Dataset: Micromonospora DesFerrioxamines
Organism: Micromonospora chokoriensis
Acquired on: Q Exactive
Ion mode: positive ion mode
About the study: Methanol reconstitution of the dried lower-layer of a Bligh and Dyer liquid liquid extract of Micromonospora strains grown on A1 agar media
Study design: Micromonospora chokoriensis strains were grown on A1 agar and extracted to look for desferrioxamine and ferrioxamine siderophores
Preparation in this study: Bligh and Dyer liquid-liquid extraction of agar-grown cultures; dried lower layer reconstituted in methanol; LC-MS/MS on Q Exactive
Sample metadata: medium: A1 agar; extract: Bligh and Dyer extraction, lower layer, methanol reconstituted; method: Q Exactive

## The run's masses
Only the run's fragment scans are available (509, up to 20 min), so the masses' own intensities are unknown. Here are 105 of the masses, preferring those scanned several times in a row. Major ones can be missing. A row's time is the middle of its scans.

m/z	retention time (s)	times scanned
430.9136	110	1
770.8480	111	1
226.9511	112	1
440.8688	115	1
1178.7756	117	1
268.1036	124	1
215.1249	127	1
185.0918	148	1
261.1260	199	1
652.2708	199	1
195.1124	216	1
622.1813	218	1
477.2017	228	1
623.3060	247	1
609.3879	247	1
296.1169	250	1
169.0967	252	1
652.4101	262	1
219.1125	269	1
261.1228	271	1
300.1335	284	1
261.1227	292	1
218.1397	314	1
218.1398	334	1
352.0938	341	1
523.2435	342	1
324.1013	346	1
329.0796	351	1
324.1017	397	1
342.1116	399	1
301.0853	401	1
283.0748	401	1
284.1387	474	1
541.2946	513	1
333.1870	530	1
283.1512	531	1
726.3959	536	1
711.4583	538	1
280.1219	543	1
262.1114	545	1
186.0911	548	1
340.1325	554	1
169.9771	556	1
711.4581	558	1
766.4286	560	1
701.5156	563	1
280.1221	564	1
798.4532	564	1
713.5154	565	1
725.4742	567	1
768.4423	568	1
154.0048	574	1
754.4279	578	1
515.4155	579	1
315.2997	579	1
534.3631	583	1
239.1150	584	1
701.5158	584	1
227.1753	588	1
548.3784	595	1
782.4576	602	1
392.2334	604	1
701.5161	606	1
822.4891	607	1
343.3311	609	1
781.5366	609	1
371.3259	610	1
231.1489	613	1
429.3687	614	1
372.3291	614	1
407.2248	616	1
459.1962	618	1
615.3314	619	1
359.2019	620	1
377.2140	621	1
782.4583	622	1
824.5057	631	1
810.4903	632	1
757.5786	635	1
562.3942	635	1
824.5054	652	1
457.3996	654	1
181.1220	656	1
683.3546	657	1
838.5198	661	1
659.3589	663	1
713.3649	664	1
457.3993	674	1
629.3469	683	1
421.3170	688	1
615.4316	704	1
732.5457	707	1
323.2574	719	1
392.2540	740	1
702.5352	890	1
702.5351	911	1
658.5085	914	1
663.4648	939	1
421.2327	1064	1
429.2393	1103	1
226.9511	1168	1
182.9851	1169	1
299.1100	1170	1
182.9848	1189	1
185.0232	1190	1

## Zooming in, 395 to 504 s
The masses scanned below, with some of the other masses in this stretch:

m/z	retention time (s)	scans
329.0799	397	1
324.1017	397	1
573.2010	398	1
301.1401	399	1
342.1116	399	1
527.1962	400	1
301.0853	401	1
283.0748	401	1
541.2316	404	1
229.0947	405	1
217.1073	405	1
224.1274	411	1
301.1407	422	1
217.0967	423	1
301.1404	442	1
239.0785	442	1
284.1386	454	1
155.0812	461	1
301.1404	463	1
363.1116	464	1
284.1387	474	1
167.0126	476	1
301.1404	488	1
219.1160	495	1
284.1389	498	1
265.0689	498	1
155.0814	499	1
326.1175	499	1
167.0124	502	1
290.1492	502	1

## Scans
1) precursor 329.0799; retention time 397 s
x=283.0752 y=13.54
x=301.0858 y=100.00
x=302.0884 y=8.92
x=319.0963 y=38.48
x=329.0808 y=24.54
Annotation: Tentative composition C21H13O4+.
Annotated peaks: 283.0752: C20H11O2+ loss of CH2O2; 301.0858: C20H13O3+ loss of CO; 329.0808: C21H13O4+ (precursor)

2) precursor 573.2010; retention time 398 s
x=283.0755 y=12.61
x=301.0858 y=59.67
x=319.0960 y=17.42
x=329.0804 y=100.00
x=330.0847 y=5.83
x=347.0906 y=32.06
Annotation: Ranked ion formulas (unconfirmed): C35H29N2O6+ 0.54. If right, neutral C35H28N2O6, [M+H]+. If C35H29N2O6+: fragment formulas: 347.0906 C21H15O5+, 329.0804 C21H13O4+, 319.0960 C20H15O4+, 301.0858 C20H13O3+, 283.0755 C20H11O2+. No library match.

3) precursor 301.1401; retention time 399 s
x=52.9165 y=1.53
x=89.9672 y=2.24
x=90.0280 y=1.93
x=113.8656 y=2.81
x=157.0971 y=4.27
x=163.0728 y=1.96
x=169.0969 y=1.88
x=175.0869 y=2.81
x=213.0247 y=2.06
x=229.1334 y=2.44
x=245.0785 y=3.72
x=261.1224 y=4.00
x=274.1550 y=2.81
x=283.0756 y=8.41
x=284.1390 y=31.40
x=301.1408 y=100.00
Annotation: Tentative composition C16H22NaO4+. A better scan would help confirm this.
Annotated peaks: 163.0728: C8H12NaO2+ loss of C8H10O2; 245.0785: C12H14NaO4+ loss of C4H8; 284.1390: C16H21NaO3+•; 301.1408: C16H22NaO4+ (precursor)

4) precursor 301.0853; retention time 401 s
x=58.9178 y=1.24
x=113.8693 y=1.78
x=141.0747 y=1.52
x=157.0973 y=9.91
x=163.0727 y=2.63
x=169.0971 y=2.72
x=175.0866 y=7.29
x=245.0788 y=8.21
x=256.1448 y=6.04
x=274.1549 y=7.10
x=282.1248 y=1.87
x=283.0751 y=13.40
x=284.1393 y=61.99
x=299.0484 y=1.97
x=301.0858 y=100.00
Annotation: Losses from the precursor: H2O to 283.0751. Fragments with one fitting formula: 157.0973 C7H13N2O2+. No formula scored well. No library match.

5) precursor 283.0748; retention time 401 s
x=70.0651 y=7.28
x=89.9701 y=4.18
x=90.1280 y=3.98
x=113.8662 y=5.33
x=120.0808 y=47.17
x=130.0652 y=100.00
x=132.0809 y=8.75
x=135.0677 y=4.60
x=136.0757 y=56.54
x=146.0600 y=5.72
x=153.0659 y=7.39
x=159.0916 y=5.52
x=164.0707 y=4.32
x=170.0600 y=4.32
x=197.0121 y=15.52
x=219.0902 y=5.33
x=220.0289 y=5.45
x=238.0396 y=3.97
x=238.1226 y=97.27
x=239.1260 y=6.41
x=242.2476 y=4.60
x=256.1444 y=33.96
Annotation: Fragments with one fitting formula: 159.0916 C10H11N2+, 153.0659 C7H9N2O2+, 136.0757 C8H10NO+, 132.0809 C9H10N+, 130.0652 C9H8N+, 120.0808 C8H10N+, 70.0651 C4H8N+. No formula scored well. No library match.

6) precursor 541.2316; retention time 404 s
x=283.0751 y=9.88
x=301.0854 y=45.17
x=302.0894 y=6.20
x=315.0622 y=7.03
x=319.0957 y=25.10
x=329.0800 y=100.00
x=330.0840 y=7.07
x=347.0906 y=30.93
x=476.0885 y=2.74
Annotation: Ranked ion formulas (unconfirmed): C32H33N2O6+ 0.10. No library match.

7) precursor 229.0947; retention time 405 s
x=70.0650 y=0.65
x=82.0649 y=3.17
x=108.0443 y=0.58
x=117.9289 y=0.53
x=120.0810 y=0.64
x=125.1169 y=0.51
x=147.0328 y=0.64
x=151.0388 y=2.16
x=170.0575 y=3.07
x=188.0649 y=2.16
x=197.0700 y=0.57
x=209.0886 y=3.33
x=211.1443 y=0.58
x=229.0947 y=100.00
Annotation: Tentative composition C11H14N2NaO2+. Another ion of the same compound would help confirm this.
Annotated peaks: 70.0650: C4H8N+ loss of C7H6NNaO2; 82.0649: C5H8N+ loss of C6H6NNaO2; 108.0443: C6H6NO+ loss of C5H8NNaO; 120.0810: C8H10N+ loss of C3H4NNaO2; 170.0575: C9H9NNaO+ loss of C2H5NO; 229.0947: C11H14N2NaO2+ (precursor)

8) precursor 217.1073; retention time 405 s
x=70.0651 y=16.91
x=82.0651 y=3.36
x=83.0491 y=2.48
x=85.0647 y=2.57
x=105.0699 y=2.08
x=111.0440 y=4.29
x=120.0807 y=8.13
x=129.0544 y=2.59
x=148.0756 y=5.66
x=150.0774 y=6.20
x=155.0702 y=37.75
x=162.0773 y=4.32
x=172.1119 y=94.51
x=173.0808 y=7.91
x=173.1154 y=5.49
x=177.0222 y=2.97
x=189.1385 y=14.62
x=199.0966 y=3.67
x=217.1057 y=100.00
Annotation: Fragments with one fitting formula: 173.0808 C8H13O4+, 155.0702 C8H11O3+, 150.0774 C6H8N5+, 120.0807 C8H10N+, 70.0651 C4H8N+. No formula scored well. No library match.

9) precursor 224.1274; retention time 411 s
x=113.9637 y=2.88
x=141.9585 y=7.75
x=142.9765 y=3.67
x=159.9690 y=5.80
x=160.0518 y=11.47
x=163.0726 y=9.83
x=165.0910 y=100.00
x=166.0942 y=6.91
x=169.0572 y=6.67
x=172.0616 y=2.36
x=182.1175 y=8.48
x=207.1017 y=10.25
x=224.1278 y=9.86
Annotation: The ion is C12H18NO3+.
Annotated peaks: 160.0518: C10H8O2+•; 165.0910: C10H13O2+ loss of C2H5NO; 182.1175: C10H16NO2+ loss of C2H2O; 207.1017: C12H15O3+ loss of NH3; 224.1278: C12H18NO3+ (precursor)

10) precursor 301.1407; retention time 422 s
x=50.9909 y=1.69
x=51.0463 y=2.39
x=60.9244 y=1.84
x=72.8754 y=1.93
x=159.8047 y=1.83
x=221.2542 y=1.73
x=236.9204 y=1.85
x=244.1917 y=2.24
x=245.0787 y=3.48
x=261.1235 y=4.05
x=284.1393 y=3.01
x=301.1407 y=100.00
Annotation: Ion C16H22NaO4+, likely [M+Na]+ of C16H22O4; structure open.

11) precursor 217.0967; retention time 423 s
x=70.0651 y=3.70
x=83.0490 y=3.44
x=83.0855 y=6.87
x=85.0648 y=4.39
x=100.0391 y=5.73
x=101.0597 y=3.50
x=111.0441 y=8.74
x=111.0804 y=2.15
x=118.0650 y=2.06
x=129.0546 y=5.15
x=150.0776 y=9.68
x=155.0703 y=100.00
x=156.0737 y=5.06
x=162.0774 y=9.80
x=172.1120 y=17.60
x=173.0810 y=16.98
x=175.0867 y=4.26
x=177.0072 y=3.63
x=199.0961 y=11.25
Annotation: Fragments with one fitting formula: 162.0774 C7H8N5+, 150.0776 C6H8N5+, 111.0441 C6H7O2+, 83.0855 C6H11+. No formula scored well. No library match.

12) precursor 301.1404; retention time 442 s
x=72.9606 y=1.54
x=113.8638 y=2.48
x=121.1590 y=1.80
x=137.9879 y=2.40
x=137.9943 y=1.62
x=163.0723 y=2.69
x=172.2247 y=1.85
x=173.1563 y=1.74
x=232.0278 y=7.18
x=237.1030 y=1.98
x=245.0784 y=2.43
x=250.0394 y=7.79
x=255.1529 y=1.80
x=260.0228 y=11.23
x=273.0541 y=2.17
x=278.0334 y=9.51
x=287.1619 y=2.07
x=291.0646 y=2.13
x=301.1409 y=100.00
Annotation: Tentative composition C16H22NaO4+. A better scan would help confirm this.

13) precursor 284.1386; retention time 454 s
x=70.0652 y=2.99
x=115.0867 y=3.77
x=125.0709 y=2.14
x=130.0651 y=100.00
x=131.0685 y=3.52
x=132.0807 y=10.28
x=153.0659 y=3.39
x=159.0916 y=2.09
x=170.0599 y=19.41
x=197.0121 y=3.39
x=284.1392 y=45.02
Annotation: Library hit: cyclo(L-Trp-L-Pro); C16H17N3O2; [M+H]+; O=C1NC(Cc2c[nH]c3ccccc23)C(=O)N2CCCC12.
Annotated peaks: 115.0867: C5H11N2O+ loss of C11H7NO; 125.0709: C6H9N2O+ loss of C10H9NO; 130.0651: C9H8N+ indolylmethyl (quinolinium); 132.0807: C9H10N+ from *Cc1c[nH]c2ccccc12; 153.0659: C7H9N2O2+ from *C1NC(=O)C2CCCN2C1=O; 159.0916: C10H11N2+ tryptophan immonium; 170.0599: C11H8NO+ loss of C5H10N2O; 284.1392: C16H18N3O2+ (precursor)

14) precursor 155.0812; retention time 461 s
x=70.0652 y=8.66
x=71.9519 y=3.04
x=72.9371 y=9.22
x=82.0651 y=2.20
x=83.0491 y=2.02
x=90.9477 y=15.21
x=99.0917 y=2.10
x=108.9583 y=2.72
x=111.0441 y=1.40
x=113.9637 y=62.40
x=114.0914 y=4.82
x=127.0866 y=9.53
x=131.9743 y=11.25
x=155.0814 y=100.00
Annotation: The ion is C7H11N2O2+.

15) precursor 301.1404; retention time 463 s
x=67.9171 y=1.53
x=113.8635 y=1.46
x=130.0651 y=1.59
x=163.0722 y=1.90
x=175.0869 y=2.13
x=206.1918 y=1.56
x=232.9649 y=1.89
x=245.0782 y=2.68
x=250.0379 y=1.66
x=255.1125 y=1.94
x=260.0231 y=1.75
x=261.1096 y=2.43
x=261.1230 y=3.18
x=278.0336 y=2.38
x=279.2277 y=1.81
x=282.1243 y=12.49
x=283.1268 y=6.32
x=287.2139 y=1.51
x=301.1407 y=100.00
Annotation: Losses from the precursor: C4H8 to 245.0782. Fragments with one fitting formula: 130.0651 C9H8N+. No formula scored well. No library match.

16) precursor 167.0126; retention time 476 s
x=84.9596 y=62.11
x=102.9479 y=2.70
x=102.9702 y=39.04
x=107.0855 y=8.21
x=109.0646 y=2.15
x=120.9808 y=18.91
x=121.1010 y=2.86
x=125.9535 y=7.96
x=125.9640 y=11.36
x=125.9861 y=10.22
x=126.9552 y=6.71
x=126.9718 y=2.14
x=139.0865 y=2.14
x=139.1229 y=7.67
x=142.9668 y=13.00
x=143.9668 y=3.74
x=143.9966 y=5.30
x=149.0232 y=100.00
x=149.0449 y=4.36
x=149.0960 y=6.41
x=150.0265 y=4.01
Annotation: No formula scored well. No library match.

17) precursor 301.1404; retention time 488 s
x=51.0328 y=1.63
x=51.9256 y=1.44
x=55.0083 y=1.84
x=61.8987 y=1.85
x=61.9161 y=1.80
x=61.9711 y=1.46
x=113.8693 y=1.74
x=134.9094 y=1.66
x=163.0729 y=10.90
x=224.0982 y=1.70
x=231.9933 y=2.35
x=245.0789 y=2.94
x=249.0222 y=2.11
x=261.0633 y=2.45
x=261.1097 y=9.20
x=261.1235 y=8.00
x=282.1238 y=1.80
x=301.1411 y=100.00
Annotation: The ion is C16H22NaO4+.

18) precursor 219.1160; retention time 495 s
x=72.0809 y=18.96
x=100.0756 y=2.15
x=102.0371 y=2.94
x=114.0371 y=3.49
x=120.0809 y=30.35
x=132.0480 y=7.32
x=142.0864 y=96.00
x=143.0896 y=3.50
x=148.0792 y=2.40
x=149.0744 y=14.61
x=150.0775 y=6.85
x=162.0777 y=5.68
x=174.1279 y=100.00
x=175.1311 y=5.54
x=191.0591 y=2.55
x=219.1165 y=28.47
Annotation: Tentative composition C9H19N2O2S+. The call may need more than this one scan.
Chance of each structure for C9H18N2O2S [M+H]+: 0.11 CC(C)C(=O)NCCC(=O)NCCS (in silico); 0.06 N-[3-oxo-3-(2-sulfanylethylamino)propyl]butanamide, CCCC(=O)NCCC(=O)NCCS; 0.83 something else
Annotated peaks: 72.0809: C4H10N+ loss of C5H9NO2S; 120.0809: C8H10N+; 132.0480: C5H10NOS+ loss of C4H9NO; 142.0864: C7H12NO2+ loss of C2H7NS; 149.0744: C5H13N2OS+ loss of C4H6O; 219.1165: C9H19N2O2S+ (precursor)

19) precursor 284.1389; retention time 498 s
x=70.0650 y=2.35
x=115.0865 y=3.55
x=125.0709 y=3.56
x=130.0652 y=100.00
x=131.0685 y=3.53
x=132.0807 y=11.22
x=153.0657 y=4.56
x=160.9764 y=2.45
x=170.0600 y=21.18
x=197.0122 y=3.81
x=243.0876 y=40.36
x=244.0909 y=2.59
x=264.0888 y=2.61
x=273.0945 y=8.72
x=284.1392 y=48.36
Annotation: Tentatively cyclo(L-Trp-L-Pro), O=C1NC(Cc2c[nH]c3ccccc23)C(=O)N2CCCC12 or a related isomer (C16H17N3O2, [M+H]+).
Annotated peaks: 130.0652: C9H8N+ loss of C7H10N2O2; 132.0807: C9H10N+ loss of C7H8N2O2; 153.0657: C7H9N2O2+ loss of C9H9N; 170.0600: C11H8NO+ loss of C5H10N2O; 284.1392: C16H18N3O2+ (precursor)

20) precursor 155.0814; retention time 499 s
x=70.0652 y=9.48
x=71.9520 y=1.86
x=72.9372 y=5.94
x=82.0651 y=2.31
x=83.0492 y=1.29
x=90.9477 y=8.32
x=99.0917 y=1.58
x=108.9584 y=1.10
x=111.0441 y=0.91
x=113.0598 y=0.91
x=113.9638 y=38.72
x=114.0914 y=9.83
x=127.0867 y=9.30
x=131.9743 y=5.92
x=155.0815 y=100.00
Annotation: The ion is C7H11N2O2+.

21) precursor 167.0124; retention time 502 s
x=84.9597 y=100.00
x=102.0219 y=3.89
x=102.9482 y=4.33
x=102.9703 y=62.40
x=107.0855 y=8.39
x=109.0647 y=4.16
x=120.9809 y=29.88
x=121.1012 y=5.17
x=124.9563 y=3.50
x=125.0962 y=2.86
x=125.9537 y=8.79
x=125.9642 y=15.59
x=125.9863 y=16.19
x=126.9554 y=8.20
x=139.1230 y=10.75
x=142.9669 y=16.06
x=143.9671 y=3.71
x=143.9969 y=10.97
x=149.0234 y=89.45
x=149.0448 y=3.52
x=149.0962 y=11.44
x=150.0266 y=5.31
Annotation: No formula scored well. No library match.

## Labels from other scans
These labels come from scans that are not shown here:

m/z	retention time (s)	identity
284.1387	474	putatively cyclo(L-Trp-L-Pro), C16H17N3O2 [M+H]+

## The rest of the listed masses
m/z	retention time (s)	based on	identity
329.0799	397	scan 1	tentatively C21H13O4+
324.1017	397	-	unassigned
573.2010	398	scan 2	unassigned
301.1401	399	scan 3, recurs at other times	tentatively C16H22NaO4+ (perhaps background, or a peak's tail)
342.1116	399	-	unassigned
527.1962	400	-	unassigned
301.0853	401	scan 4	unassigned
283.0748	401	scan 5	unassigned
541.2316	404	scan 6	unassigned
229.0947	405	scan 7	tentatively C11H14N2NaO2+
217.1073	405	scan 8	unassigned
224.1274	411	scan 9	C12H18NO3+
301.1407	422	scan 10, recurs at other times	probably C16H22O4 [M+Na]+ (perhaps background, or a peak's tail)
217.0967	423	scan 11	unassigned
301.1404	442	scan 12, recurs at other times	tentatively C16H22NaO4+ (perhaps background, or a peak's tail)
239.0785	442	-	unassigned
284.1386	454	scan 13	putatively cyclo(L-Trp-L-Pro), C16H17N3O2 [M+H]+
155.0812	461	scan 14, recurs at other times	probably C7H11N2O2+ (perhaps background, or a peak's tail)
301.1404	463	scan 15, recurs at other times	unassigned (perhaps background, or a peak's tail)
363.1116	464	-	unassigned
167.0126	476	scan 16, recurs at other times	unassigned (perhaps background, or a peak's tail)
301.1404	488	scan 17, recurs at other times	probably C16H22NaO4+ (perhaps background, or a peak's tail)
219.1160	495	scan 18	tentatively C9H19N2O2S+
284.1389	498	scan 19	tentatively cyclo(L-Trp-L-Pro) or an isomer, C16H17N3O2 [M+H]+
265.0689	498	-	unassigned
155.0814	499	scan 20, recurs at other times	probably C7H11N2O2+ (perhaps background, or a peak's tail)
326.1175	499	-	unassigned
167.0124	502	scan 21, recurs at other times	unassigned (perhaps background, or a peak's tail)
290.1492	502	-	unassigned